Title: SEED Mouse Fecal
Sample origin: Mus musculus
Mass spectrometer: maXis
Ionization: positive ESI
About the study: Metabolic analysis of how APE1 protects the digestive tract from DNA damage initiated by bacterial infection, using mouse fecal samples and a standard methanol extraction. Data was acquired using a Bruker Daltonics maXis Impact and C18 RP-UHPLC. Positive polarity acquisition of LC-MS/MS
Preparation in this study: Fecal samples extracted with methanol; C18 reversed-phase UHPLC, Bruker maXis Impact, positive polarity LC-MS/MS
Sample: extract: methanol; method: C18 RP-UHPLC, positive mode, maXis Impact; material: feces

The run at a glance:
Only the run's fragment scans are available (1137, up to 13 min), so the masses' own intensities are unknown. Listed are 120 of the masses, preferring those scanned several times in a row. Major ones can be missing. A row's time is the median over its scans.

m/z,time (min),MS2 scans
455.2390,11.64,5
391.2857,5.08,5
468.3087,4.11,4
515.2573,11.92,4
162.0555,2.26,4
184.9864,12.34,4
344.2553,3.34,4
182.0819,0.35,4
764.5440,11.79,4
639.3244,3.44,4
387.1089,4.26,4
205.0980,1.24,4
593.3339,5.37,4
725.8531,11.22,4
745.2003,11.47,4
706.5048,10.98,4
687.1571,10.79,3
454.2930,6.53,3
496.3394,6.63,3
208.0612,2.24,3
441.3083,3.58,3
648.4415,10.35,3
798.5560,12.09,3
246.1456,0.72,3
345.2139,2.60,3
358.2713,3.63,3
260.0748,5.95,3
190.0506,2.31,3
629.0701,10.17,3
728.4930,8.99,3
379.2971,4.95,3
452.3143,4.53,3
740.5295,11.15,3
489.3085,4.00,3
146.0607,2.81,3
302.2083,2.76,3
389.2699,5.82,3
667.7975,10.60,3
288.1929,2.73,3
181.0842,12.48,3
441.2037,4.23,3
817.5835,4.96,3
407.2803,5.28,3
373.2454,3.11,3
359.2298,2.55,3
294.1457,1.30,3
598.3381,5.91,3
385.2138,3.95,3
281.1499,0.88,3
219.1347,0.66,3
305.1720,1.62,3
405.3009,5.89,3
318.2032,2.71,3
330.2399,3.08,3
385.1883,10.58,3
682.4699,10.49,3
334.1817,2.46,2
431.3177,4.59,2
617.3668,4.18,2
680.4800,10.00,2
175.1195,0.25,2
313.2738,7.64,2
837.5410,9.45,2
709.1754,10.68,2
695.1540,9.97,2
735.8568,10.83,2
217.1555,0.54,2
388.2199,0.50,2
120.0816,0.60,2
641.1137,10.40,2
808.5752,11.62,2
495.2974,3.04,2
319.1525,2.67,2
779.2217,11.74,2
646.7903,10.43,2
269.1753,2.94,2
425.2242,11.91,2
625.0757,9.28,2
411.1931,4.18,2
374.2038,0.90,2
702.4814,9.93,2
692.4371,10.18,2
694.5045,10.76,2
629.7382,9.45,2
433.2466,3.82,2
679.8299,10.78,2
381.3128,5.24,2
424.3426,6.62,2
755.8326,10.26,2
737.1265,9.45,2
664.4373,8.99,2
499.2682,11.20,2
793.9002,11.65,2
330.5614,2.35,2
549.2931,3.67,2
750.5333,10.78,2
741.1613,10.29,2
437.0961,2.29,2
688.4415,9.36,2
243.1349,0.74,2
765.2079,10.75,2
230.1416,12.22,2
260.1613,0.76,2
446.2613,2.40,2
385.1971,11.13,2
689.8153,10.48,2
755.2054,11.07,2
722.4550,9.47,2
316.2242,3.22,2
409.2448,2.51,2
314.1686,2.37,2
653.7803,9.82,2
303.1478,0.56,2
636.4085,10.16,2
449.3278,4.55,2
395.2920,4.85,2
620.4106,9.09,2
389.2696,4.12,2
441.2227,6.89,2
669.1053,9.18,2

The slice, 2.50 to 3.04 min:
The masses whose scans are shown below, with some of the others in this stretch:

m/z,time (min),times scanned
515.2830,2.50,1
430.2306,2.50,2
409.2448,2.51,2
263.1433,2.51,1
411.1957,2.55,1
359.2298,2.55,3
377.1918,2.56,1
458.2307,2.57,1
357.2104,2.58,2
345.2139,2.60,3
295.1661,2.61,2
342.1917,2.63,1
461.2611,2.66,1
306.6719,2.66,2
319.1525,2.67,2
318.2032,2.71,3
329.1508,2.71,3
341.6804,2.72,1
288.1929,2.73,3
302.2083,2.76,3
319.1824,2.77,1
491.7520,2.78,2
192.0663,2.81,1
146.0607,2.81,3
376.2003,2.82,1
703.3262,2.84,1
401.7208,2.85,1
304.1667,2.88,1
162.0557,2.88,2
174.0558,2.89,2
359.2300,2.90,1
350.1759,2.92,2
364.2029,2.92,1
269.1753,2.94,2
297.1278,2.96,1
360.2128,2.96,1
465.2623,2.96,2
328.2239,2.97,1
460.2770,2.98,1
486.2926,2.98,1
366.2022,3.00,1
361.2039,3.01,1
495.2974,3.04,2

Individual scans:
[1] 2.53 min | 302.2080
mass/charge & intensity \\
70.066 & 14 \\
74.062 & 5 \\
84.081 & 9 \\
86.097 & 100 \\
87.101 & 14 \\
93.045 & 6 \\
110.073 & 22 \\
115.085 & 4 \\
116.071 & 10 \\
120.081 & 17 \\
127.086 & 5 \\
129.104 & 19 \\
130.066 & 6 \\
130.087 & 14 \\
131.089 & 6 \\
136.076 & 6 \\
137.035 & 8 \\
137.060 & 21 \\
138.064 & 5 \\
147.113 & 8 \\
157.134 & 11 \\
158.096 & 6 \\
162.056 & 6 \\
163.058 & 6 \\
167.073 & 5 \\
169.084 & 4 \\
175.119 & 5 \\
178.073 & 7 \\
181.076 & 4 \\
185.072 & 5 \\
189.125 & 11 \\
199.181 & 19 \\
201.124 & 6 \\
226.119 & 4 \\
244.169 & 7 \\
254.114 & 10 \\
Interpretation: Best ion formula, uncertain: C14H28N3O4+.
Peaks: m/z 70.066 C4H8N+ | m/z 84.081 C5H10N+ | m/z 86.097 C5H12N+ | m/z 93.045 C5H5N2+ | m/z 110.073 C5H8N3+ (C9H20O4 lost) | m/z 116.071 C5H10NO2+ (C9H18N2O2 lost) | m/z 120.081 C8H10N+ | m/z 129.104 C6H13N2O+ (C8H15NO3 lost) | m/z 130.066 C9H8N+ | m/z 130.087 C6H12NO2+ (C8H16N2O2 lost) | m/z 136.076 C8H10NO+ | m/z 137.035 C6H5N2O2+ | m/z 137.060 C8H9O2+ | m/z 147.113 C6H15N2O2+ (C8H13NO2 lost) | m/z 157.134 C8H17N2O+ (C6H11NO3 lost) | m/z 158.096 C11H12N+ | m/z 162.056 C9H8NO2+ | m/z 189.125 C8H17N2O3+ (C6H11NO lost) | m/z 199.181 C11H23N2O+ (C3H5NO3 lost) | m/z 201.124 C9H17N2O3+ (C5H11NO lost)
Structure candidates for C14H27N3O4 [M+H]+, most likely first: Ile-Gly-Ile, CCC(C)C(N)C(=O)NCC(=O)NC(C(=O)O)C(C)CC 0.06 | CCC(C)C(NC(C)=O)C(=O)NC(CCCCN)C(=O)O (in silico) 0.04 | Ile-Ile-Gly, CCC(C)C(N)C(=O)NC(C(=O)NCC(=O)O)C(C)CC 0.04 | Ala-Ile-Val, CCC(C)C(NC(=O)C(C)N)C(=O)NC(C(=O)O)C(C)C 0.03 | not listed 0.83

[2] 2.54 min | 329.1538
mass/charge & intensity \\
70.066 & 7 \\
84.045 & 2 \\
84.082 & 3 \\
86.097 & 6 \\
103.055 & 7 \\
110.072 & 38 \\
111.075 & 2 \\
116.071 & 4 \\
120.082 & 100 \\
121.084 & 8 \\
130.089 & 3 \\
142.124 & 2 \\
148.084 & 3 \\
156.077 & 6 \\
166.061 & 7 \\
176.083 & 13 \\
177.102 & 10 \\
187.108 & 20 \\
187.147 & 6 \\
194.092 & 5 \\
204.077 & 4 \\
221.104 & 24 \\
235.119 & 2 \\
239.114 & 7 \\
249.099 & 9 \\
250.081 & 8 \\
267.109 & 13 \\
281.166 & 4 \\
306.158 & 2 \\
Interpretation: By mass alone: 120.082 C8H10N+, 103.055 C8H7+, 86.097 C5H12N+, 70.066 C4H8N+.

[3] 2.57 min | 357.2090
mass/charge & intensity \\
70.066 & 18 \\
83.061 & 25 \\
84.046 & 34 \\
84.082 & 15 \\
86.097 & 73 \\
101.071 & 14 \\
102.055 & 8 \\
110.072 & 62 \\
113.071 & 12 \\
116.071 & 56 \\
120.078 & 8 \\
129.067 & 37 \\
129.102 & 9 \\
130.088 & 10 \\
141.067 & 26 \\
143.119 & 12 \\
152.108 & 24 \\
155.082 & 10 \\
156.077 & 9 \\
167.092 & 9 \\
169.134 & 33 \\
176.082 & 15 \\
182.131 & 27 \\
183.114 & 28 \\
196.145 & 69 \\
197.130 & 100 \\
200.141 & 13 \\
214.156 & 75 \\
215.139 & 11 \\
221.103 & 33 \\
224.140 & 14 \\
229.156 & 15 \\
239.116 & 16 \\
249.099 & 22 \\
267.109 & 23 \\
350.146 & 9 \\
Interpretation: By mass alone: 130.088 C6H12NO2+, 116.071 C5H10NO2+, 113.071 C5H9N2O+, 102.055 C4H8NO2+, 101.071 C4H9N2O+, 86.097 C5H12N+, 84.082 C5H10N+, 84.046 C4H6NO+, 83.061 C4H7N2+, 70.066 C4H8N+.

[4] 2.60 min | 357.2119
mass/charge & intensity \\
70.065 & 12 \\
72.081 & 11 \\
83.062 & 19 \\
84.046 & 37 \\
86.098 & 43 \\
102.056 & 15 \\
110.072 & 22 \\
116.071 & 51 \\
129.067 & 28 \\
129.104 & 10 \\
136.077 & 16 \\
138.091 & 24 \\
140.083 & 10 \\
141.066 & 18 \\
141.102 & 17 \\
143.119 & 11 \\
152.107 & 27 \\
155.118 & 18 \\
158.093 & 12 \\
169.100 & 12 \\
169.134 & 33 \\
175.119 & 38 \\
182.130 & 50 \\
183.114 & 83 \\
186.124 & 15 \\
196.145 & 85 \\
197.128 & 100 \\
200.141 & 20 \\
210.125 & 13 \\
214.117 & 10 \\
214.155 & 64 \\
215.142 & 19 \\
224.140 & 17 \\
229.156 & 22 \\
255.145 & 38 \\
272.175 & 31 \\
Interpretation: C16H29N4O5+; most likely C16H28N4O5 as [M+H]+. No structure assigned.
Peaks: m/z 70.065 C4H8N+ | m/z 72.081 C4H10N+ | m/z 83.062 C4H7N2+ | m/z 84.046 C4H6NO+ | m/z 86.098 C5H12N+ | m/z 102.056 C4H8NO2+ | m/z 110.072 C5H8N3+ | m/z 116.071 C5H10NO2+ | m/z 129.067 C5H9N2O2+ | m/z 136.077 C8H10NO+ | m/z 138.091 C8H12NO+ | m/z 140.083 C6H10N3O+ | m/z 141.066 C6H9N2O2+ | m/z 141.102 C7H13N2O+ | m/z 143.119 C7H15N2O+ | m/z 152.107 C9H14NO+ | m/z 155.118 C8H15N2O+ | m/z 158.093 C6H12N3O2+ (C10H17NO3 lost) | m/z 169.134 C9H17N2O+ (C7H12N2O4 lost) | m/z 175.119 C6H15N4O2+ (C10H14O3 lost) | m/z 182.130 C9H16N3O+ (C7H13NO4 lost) | m/z 183.114 C9H15N2O2+ (C7H14N2O3 lost) | m/z 186.124 C8H16N3O2+ (C8H13NO3 lost) | m/z 196.145 C10H18N3O+ (C6H11NO4 lost) | m/z 197.128 C10H17N2O2+ (C6H12N2O3 lost) | m/z 200.141 C9H18N3O2+ (C7H11NO3 lost) | m/z 210.125 C10H16N3O2+ (C6H13NO3 lost) | m/z 214.155 C10H20N3O2+ (C6H9NO3 lost) | m/z 215.142 C10H19N2O3+ (C6H10N2O2 lost) | m/z 224.140 C11H18N3O2+ (C5H11NO3 lost) | m/z 229.156 C11H21N2O3+ (C5H8N2O2 lost) | m/z 255.145 C11H19N4O3+ (C5H10O2 lost)

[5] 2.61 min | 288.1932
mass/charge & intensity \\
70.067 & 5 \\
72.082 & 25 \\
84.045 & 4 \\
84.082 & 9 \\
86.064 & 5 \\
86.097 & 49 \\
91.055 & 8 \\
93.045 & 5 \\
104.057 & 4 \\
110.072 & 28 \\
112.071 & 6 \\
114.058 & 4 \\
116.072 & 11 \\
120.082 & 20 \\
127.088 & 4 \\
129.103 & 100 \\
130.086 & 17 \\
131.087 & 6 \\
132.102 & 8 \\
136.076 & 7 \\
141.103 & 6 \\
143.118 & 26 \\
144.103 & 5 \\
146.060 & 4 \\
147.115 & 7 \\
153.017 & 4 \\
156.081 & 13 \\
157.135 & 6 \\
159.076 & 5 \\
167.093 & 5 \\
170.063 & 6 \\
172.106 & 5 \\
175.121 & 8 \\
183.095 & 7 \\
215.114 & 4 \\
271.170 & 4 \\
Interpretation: Best ion formula, uncertain: C13H26N3O4+.
Peaks: m/z 84.082 C5H10N+ | m/z 86.097 C5H12N+ | m/z 91.055 C7H7+ | m/z 93.045 C5H5N2+ | m/z 110.072 C5H8N3+ (C8H18O4 lost) | m/z 116.072 C5H10NO2+ (C8H16N2O2 lost) | m/z 120.082 C8H10N+ | m/z 127.088 C6H11N2O+ (C7H15NO3 lost) | m/z 129.103 C6H13N2O+ (C7H13NO3 lost) | m/z 132.102 C6H14NO2+ (C7H12N2O2 lost) | m/z 136.076 C8H10NO+ | m/z 141.103 C7H13N2O+ (C6H13NO3 lost) | m/z 143.118 C7H15N2O+ (C6H11NO3 lost) | m/z 144.103 C7H14NO2+ (C6H12N2O2 lost) | m/z 147.115 C6H15N2O2+ (C7H11NO2 lost) | m/z 156.081 C11H10N+ | m/z 157.135 C8H17N2O+ (C5H9NO3 lost)
Structure candidates for C13H25N3O4 [M+H]+, most likely first: Gly-Val-Leu, CC(C)CC(NC(=O)C(NC(=O)CN)C(C)C)C(=O)O 0.16 | Gly-Val-Ile, CCC(C)C(NC(=O)C(NC(=O)CN)C(C)C)C(=O)O 0.10 | Gly-Ile-Val, CCC(C)C(NC(=O)CN)C(=O)NC(C(=O)O)C(C)C 0.05 | Gly-Leu-Val, CC(C)CC(NC(=O)CN)C(=O)NC(C(=O)O)C(C)C 0.03 | not listed 0.66

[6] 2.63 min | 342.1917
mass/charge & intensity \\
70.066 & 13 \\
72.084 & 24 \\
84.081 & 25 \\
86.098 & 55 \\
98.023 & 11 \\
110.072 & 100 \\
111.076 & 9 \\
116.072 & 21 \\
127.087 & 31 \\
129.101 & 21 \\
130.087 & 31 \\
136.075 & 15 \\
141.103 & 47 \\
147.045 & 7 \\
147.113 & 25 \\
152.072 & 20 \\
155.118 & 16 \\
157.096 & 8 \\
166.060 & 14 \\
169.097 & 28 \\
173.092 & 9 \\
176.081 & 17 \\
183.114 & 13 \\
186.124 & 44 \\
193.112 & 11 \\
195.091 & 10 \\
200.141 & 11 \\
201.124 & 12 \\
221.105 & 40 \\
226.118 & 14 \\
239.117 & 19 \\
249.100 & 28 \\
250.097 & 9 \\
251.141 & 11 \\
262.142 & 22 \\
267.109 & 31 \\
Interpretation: By mass alone: 152.072 C8H10NO2+, 147.113 C6H15N2O2+, 116.072 C5H10NO2+, 86.098 C5H12N+, 84.081 C5H10N+, 70.066 C4H8N+.

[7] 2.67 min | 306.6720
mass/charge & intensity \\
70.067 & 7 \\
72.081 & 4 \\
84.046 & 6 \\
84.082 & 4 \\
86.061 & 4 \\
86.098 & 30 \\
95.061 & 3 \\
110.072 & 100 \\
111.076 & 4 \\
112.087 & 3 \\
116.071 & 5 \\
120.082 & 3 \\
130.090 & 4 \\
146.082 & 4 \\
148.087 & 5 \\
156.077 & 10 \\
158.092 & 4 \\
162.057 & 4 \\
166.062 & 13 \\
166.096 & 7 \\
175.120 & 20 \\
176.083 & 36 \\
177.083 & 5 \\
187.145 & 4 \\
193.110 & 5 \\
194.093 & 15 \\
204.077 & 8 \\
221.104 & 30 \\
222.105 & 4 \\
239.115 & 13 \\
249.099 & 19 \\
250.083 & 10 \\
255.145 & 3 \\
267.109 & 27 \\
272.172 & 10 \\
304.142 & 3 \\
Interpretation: By mass alone: 86.098 C5H12N+, 84.046 C4H6NO+, 70.067 C4H8N+.

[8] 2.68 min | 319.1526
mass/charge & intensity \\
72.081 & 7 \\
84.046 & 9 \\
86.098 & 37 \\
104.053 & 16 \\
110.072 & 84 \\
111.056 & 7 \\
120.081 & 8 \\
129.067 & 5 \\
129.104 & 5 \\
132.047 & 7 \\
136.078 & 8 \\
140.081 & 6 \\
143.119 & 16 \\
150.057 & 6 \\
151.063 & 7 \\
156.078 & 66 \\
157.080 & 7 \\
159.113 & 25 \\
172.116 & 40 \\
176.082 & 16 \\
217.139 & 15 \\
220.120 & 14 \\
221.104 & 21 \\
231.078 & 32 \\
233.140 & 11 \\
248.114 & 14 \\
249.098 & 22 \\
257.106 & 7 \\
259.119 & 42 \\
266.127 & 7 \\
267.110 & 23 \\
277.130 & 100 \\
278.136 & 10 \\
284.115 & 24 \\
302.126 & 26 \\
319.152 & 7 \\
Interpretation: Best ion formula, uncertain: C14H19N6O3+. A better scan would help confirm this.
Peaks: m/z 72.081 C4H10N+ | m/z 84.046 C4H6NO+ | m/z 86.098 C5H12N+ | m/z 110.072 C5H8N3+ | m/z 111.056 C5H7N2O+ | m/z 120.081 C8H10N+ (C6H9N5O3 lost) | m/z 129.067 C5H9N2O2+ (C9H10N4O lost) | m/z 129.104 C6H13N2O+ (C8H6N4O2 lost) | m/z 143.119 C7H15N2O+ (C7H4N4O2 lost) | m/z 151.063 C6H7N4O+ (C8H12N2O2 lost) | m/z 156.078 C6H10N3O2+ (C8H9N3O lost) | m/z 159.113 C7H15N2O2+ (C7H4N4O lost) | m/z 220.120 C10H14N5O+ (C4H5NO2 lost) | m/z 221.104 C10H13N4O2+ (C4H6N2O lost) | m/z 231.078 C12H11N2O3+ (C2H8N4 lost) | m/z 233.140 C12H17N4O+ (C2H2N2O2 lost) | m/z 248.114 C11H14N5O2+ (C3H5NO lost) | m/z 249.098 C11H13N4O3+ (C3H6N2 lost) | m/z 257.106 C13H13N4O2+ (CH6N2O lost) | m/z 259.119 C13H15N4O2+ (CH4N2O lost) | m/z 266.127 C11H16N5O3+ (C3H3N lost) | m/z 277.130 C13H17N4O3+ (CH2N2 lost) | m/z 284.115 C14H14N5O2+ (H2O + NH3 lost) | m/z 302.126 C14H16N5O3+ (NH3 lost) | m/z 319.152 precursor

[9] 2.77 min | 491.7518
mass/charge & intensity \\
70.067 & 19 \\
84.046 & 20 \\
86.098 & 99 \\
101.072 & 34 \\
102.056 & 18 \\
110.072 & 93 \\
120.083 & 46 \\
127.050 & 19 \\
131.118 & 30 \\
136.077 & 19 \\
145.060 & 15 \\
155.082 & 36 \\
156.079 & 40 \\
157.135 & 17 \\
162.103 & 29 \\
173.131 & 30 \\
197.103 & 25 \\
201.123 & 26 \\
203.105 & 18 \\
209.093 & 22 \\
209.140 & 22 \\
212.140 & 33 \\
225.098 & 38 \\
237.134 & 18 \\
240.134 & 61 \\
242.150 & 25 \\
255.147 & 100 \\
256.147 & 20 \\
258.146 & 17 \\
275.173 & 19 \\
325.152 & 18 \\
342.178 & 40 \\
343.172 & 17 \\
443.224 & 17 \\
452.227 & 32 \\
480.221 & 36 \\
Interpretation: By mass alone: 157.135 C8H17N2O+, 136.077 C8H10NO+, 102.056 C4H8NO2+, 101.072 C4H9N2O+, 86.098 C5H12N+, 84.046 C4H6NO+, 70.067 C4H8N+.

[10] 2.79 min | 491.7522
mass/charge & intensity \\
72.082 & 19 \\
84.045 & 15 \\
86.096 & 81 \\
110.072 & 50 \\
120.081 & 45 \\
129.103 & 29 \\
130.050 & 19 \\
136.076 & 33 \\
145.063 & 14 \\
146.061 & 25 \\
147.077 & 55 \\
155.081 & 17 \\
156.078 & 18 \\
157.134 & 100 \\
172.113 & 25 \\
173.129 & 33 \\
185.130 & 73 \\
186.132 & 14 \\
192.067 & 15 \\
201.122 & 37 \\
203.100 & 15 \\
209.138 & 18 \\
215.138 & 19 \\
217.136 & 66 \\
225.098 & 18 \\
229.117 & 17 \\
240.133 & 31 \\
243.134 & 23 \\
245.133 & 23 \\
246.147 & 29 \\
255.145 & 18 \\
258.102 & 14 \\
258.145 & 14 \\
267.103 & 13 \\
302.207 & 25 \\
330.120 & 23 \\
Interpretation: By mass alone: 172.113 C12H14N+, 147.077 C5H11N2O3+, 130.050 C5H8NO3+, 120.081 C8H10N+, 86.096 C5H12N+, 84.045 C4H6NO+, 72.082 C4H10N+.

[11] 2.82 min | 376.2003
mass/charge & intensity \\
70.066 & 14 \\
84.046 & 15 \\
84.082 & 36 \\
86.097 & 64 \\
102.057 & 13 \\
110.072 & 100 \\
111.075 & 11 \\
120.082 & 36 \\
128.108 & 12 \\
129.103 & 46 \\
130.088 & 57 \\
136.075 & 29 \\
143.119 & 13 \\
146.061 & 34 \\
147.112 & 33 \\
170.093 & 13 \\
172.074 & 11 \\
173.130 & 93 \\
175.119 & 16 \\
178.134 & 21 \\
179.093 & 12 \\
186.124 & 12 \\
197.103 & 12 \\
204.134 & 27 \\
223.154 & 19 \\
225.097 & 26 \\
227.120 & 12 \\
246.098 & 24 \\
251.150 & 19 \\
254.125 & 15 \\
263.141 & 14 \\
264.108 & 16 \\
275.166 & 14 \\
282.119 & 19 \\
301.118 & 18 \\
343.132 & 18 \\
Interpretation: By mass alone: 147.112 C6H15N2O2+, 120.082 C8H10N+, 86.097 C5H12N+, 84.082 C5H10N+, 70.066 C4H8N+.

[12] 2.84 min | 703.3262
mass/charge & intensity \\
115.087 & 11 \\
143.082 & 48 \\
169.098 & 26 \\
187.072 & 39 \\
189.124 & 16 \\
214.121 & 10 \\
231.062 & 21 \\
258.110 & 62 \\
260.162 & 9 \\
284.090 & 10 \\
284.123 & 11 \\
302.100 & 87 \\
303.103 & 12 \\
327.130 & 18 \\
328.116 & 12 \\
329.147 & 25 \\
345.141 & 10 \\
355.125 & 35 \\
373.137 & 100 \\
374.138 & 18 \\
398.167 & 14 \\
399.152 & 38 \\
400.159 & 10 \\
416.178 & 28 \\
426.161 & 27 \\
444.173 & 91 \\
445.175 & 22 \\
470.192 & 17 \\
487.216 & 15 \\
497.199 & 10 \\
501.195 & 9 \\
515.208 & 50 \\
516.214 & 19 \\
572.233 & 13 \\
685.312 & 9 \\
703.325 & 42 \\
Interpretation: C28H47N8O13+; most likely C28H46N8O13 as [M+H]+. No structure assigned.
Peaks: m/z 115.087 C5H11N2O+ | m/z 143.082 C6H11N2O2+ | m/z 169.098 C8H13N2O2+ | m/z 187.072 C7H11N2O4+ | m/z 189.124 C8H17N2O3+ | m/z 214.121 C9H16N3O3+ | m/z 703.325 precursor

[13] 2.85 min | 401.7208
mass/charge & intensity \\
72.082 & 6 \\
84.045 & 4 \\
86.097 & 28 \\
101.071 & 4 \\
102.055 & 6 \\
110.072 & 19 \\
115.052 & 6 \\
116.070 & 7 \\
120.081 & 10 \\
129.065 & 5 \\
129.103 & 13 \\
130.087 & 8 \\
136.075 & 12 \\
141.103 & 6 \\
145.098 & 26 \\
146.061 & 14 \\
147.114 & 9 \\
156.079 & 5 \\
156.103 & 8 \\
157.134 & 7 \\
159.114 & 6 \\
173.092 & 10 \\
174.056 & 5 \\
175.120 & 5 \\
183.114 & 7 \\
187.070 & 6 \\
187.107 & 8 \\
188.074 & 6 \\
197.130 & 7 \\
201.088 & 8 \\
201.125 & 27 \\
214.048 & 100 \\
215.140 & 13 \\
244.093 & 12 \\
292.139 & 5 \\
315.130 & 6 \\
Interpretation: By mass alone: 120.081 C8H10N+, 116.070 C5H10NO2+, 102.055 C4H8NO2+, 86.097 C5H12N+, 72.082 C4H10N+.

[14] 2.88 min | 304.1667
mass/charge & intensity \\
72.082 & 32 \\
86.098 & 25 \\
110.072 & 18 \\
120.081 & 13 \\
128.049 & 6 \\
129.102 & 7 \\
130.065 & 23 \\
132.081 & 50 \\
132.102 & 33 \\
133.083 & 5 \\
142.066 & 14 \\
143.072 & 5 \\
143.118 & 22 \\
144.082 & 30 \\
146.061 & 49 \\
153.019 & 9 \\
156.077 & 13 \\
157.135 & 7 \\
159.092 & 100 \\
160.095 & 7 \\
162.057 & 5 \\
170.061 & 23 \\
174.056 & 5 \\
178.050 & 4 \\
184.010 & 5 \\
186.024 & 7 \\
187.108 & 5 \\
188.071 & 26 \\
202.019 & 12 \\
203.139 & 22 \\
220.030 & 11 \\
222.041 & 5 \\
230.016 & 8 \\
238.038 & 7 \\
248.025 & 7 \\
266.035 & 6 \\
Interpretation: Tentatively Val-trp, CC(C)C(N)C(=O)NC(Cc1c[nH]c2ccccc12)C(=O)O or a related isomer (C16H21N3O3, [M+H]+).
Peaks: m/z 72.082 C4H10N+ | m/z 86.098 C5H12N+ | m/z 110.072 C5H8N3+ (C11H14O3 lost) | m/z 120.081 C8H10N+ (C8H12N2O3 lost) | m/z 129.102 C6H13N2O+ (C10H9NO2 lost) | m/z 130.065 C9H8N+ (C7H14N2O3 lost) | m/z 132.081 C9H10N+ (C7H12N2O3 lost) | m/z 132.102 C6H14NO2+ (C10H8N2O lost) | m/z 142.066 C10H8N+ (C6H14N2O3 lost) | m/z 143.118 C7H15N2O+ (C9H7NO2 lost) | m/z 144.082 C10H10N+ (C6H12N2O3 lost) | m/z 146.061 C9H8NO+ (C7H14N2O2 lost) | m/z 156.077 C6H10N3O2+ (C10H12O lost) | m/z 157.135 C8H17N2O+ (C8H5NO2 lost) | m/z 159.092 C10H11N2+ (C6H11NO3 lost) | m/z 170.061 C11H8NO+ (C5H14N2O2 lost) | m/z 174.056 C10H8NO2+ (C6H14N2O lost) | m/z 178.050 C9H8NO3+ (C7H14N2 lost) | m/z 187.108 C8H15N2O3+ (C8H7N lost) | m/z 188.071 C11H10NO2+ (C5H12N2O lost)

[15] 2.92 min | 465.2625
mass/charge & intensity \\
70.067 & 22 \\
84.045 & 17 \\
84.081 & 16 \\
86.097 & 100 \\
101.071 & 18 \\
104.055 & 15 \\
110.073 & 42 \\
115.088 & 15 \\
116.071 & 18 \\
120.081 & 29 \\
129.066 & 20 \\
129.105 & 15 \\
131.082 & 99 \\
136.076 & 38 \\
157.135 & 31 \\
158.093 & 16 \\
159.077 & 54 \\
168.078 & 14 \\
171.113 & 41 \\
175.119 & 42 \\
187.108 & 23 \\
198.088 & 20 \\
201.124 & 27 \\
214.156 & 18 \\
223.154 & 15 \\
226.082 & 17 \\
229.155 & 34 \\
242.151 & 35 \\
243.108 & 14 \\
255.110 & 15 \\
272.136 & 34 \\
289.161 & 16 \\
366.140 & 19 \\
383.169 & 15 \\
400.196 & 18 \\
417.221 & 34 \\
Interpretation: By mass alone: 131.082 C5H11N2O2+, 120.081 C8H10N+, 116.071 C5H10NO2+, 115.088 C5H11N2O+, 101.071 C4H9N2O+, 86.097 C5H12N+, 84.081 C5H10N+, 84.045 C4H6NO+.

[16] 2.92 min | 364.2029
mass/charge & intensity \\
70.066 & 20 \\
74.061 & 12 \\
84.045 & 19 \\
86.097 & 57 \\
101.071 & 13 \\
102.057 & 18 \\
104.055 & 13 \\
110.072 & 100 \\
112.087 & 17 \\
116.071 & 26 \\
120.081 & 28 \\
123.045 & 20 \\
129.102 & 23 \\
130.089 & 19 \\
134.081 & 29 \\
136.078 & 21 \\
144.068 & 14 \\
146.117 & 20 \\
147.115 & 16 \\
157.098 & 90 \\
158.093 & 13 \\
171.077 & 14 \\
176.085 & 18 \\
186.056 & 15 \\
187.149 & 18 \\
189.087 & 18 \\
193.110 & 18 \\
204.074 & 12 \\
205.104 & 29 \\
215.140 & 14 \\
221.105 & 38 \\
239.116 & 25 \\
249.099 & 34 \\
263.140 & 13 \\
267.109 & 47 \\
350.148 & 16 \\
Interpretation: By mass alone: 134.081 C5H12NO3+, 120.081 C8H10N+, 116.071 C5H10NO2+, 101.071 C4H9N2O+, 86.097 C5H12N+, 84.045 C4H6NO+, 74.061 C3H8NO+, 70.066 C4H8N+.

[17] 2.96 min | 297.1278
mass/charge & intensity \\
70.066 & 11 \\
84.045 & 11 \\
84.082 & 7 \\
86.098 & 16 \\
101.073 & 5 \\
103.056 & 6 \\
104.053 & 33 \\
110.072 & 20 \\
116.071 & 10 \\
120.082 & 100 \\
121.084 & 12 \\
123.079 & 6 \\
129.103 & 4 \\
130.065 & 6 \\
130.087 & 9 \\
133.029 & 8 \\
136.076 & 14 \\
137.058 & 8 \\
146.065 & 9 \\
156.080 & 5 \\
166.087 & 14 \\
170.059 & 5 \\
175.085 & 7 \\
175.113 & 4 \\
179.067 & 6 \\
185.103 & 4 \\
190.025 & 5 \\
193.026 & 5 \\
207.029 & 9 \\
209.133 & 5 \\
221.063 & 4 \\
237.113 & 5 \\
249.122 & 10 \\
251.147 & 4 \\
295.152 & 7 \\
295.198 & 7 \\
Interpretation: [M+H]+ of C14H20N2O3S; probably H-Met-Phe-OH, CSCCC(N)C(=O)NC(Cc1ccccc1)C(=O)O or a near isomer.
Peaks: m/z 70.066 C4H8N+ | m/z 84.045 C4H6NO+ | m/z 84.082 C5H10N+ | m/z 86.098 C5H12N+ | m/z 104.053 C4H10NS+ (C10H11NO3 lost) | m/z 116.071 C5H10NO2+ (C9H11NOS lost) | m/z 120.082 C8H10N+ (C6H11NO3S lost) | m/z 129.103 C6H13N2O+ (C8H8O2S lost) | m/z 130.065 C9H8N+ (C5H13NO3S lost) | m/z 130.087 C6H12NO2+ (C8H9NOS lost) | m/z 133.029 C8H5O2+ (C6H16N2OS lost) | m/z 136.076 C8H10NO+ (C6H11NO2S lost) | m/z 146.065 C6H12NOS+ (C8H9NO2 lost) | m/z 166.087 C9H12NO2+ (C5H9NOS lost) | m/z 175.113 C12H15O+ (C2H6N2O2S lost) | m/z 221.063 C12H13O2S+ (C2H8N2O lost)

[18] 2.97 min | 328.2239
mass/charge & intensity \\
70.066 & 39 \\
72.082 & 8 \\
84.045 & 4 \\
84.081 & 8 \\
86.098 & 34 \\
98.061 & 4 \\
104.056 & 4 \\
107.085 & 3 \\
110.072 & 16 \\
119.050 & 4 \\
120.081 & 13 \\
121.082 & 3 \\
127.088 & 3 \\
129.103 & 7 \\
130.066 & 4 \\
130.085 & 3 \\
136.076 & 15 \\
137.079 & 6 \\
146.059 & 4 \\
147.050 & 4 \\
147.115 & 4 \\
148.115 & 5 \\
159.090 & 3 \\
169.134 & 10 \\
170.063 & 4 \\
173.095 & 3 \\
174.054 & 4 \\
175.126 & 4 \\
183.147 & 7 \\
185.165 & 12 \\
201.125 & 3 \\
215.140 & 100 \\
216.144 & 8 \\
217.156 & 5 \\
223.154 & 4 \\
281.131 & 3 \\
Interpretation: C16H30N3O4+; most likely C16H29N3O4 as [M+H]+. No structure assigned.
Peaks: m/z 70.066 C4H8N+ | m/z 72.082 C4H10N+ | m/z 84.045 C4H6NO+ | m/z 84.081 C5H10N+ | m/z 86.098 C5H12N+ | m/z 98.061 C5H8NO+ | m/z 110.072 C5H8N3+ | m/z 120.081 C8H10N+ | m/z 129.103 C6H13N2O+ (C10H17NO3 lost) | m/z 136.076 C8H10NO+ (C8H20N2O3 lost) | m/z 169.134 C9H17N2O+ (C7H13NO3 lost) | m/z 185.165 C10H21N2O+ (C6H9NO3 lost) | m/z 215.140 C10H19N2O3+ (C6H11NO lost) | m/z 217.156 C10H21N2O3+ (C6H9NO lost)
Structure candidates for C16H29N3O4 [M+H]+, most likely first: Leu-Pro-Val, CC(C)CC(N)C(=O)N1CCCC1C(=O)NC(C(=O)O)C(C)C 0.27 | Ile-Pro-Val, CCC(C)C(N)C(=O)N1CCCC1C(=O)NC(C(=O)O)C(C)C 0.23 | not listed 0.50

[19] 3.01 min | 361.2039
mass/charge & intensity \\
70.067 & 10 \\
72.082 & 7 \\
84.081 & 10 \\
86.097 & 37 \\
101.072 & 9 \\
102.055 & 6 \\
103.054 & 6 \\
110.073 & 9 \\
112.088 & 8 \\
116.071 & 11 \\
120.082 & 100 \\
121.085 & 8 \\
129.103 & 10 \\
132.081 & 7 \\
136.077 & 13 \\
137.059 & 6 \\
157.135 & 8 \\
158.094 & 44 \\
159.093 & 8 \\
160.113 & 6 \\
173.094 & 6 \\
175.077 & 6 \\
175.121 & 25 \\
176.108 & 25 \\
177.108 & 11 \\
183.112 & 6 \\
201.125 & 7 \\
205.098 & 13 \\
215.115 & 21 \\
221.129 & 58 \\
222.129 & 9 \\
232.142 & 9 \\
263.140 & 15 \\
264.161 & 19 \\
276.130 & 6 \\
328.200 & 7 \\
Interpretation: By mass alone: 160.113 C11H14N+, 157.135 C8H17N2O+, 136.077 C8H10NO+, 132.081 C9H10N+, 120.082 C8H10N+, 116.071 C5H10NO2+, 102.055 C4H8NO2+, 101.072 C4H9N2O+, 86.097 C5H12N+, 84.081 C5H10N+, 72.082 C4H10N+, 70.067 C4H8N+.

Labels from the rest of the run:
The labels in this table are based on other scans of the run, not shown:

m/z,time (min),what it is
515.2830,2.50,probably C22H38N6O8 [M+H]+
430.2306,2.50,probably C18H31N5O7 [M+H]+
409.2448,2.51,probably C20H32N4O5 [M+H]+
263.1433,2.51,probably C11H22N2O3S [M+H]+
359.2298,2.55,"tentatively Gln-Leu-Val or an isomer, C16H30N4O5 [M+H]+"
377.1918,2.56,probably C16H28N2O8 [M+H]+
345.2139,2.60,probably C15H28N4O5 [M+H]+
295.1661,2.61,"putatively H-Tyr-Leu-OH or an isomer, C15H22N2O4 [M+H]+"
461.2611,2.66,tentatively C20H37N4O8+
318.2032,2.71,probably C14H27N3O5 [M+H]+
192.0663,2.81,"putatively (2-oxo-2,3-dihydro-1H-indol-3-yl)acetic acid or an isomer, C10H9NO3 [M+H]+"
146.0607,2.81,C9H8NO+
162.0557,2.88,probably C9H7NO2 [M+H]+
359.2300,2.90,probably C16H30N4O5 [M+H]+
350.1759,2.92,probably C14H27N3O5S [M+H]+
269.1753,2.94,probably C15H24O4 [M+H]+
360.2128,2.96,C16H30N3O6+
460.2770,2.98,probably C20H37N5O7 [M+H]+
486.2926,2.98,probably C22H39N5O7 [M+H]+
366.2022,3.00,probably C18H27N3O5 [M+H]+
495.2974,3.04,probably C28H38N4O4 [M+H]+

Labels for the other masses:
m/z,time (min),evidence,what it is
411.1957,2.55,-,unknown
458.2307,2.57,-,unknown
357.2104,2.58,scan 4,probably C16H28N4O5 [M+H]+
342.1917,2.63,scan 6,unknown
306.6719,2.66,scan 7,unknown
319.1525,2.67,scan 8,tentatively C14H19N6O3+
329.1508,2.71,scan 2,unknown
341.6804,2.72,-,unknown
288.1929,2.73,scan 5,tentatively C13H26N3O4+
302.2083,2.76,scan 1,tentatively C14H28N3O4+
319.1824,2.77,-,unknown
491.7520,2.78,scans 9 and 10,unknown
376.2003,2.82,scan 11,unknown
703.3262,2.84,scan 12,probably C28H46N8O13 [M+H]+
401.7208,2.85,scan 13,unknown
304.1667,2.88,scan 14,"tentatively Val-trp or an isomer, C16H21N3O3 [M+H]+"
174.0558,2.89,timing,"probably [M+H-H2O]+ of the molecule that gives 192.0663 (putatively (2-oxo-2,3-dihydro-1H-indol-3-yl)acetic acid or an isomer)"
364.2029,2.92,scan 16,unknown
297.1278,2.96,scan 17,"likely H-Met-Phe-OH or an isomer, C14H20N2O3S [M+H]+"
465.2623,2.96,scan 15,unknown
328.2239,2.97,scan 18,probably C16H29N3O4 [M+H]+
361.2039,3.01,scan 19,unknown

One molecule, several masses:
- At 2.81 min, 2 masses probably come from one molecule, putatively (2-oxo-2,3-dihydro-1H-indol-3-yl)acetic acid or an isomer (C10H9NO3): 192.0663 [M+H]+ and 174.0558 [M+H-H2O]+.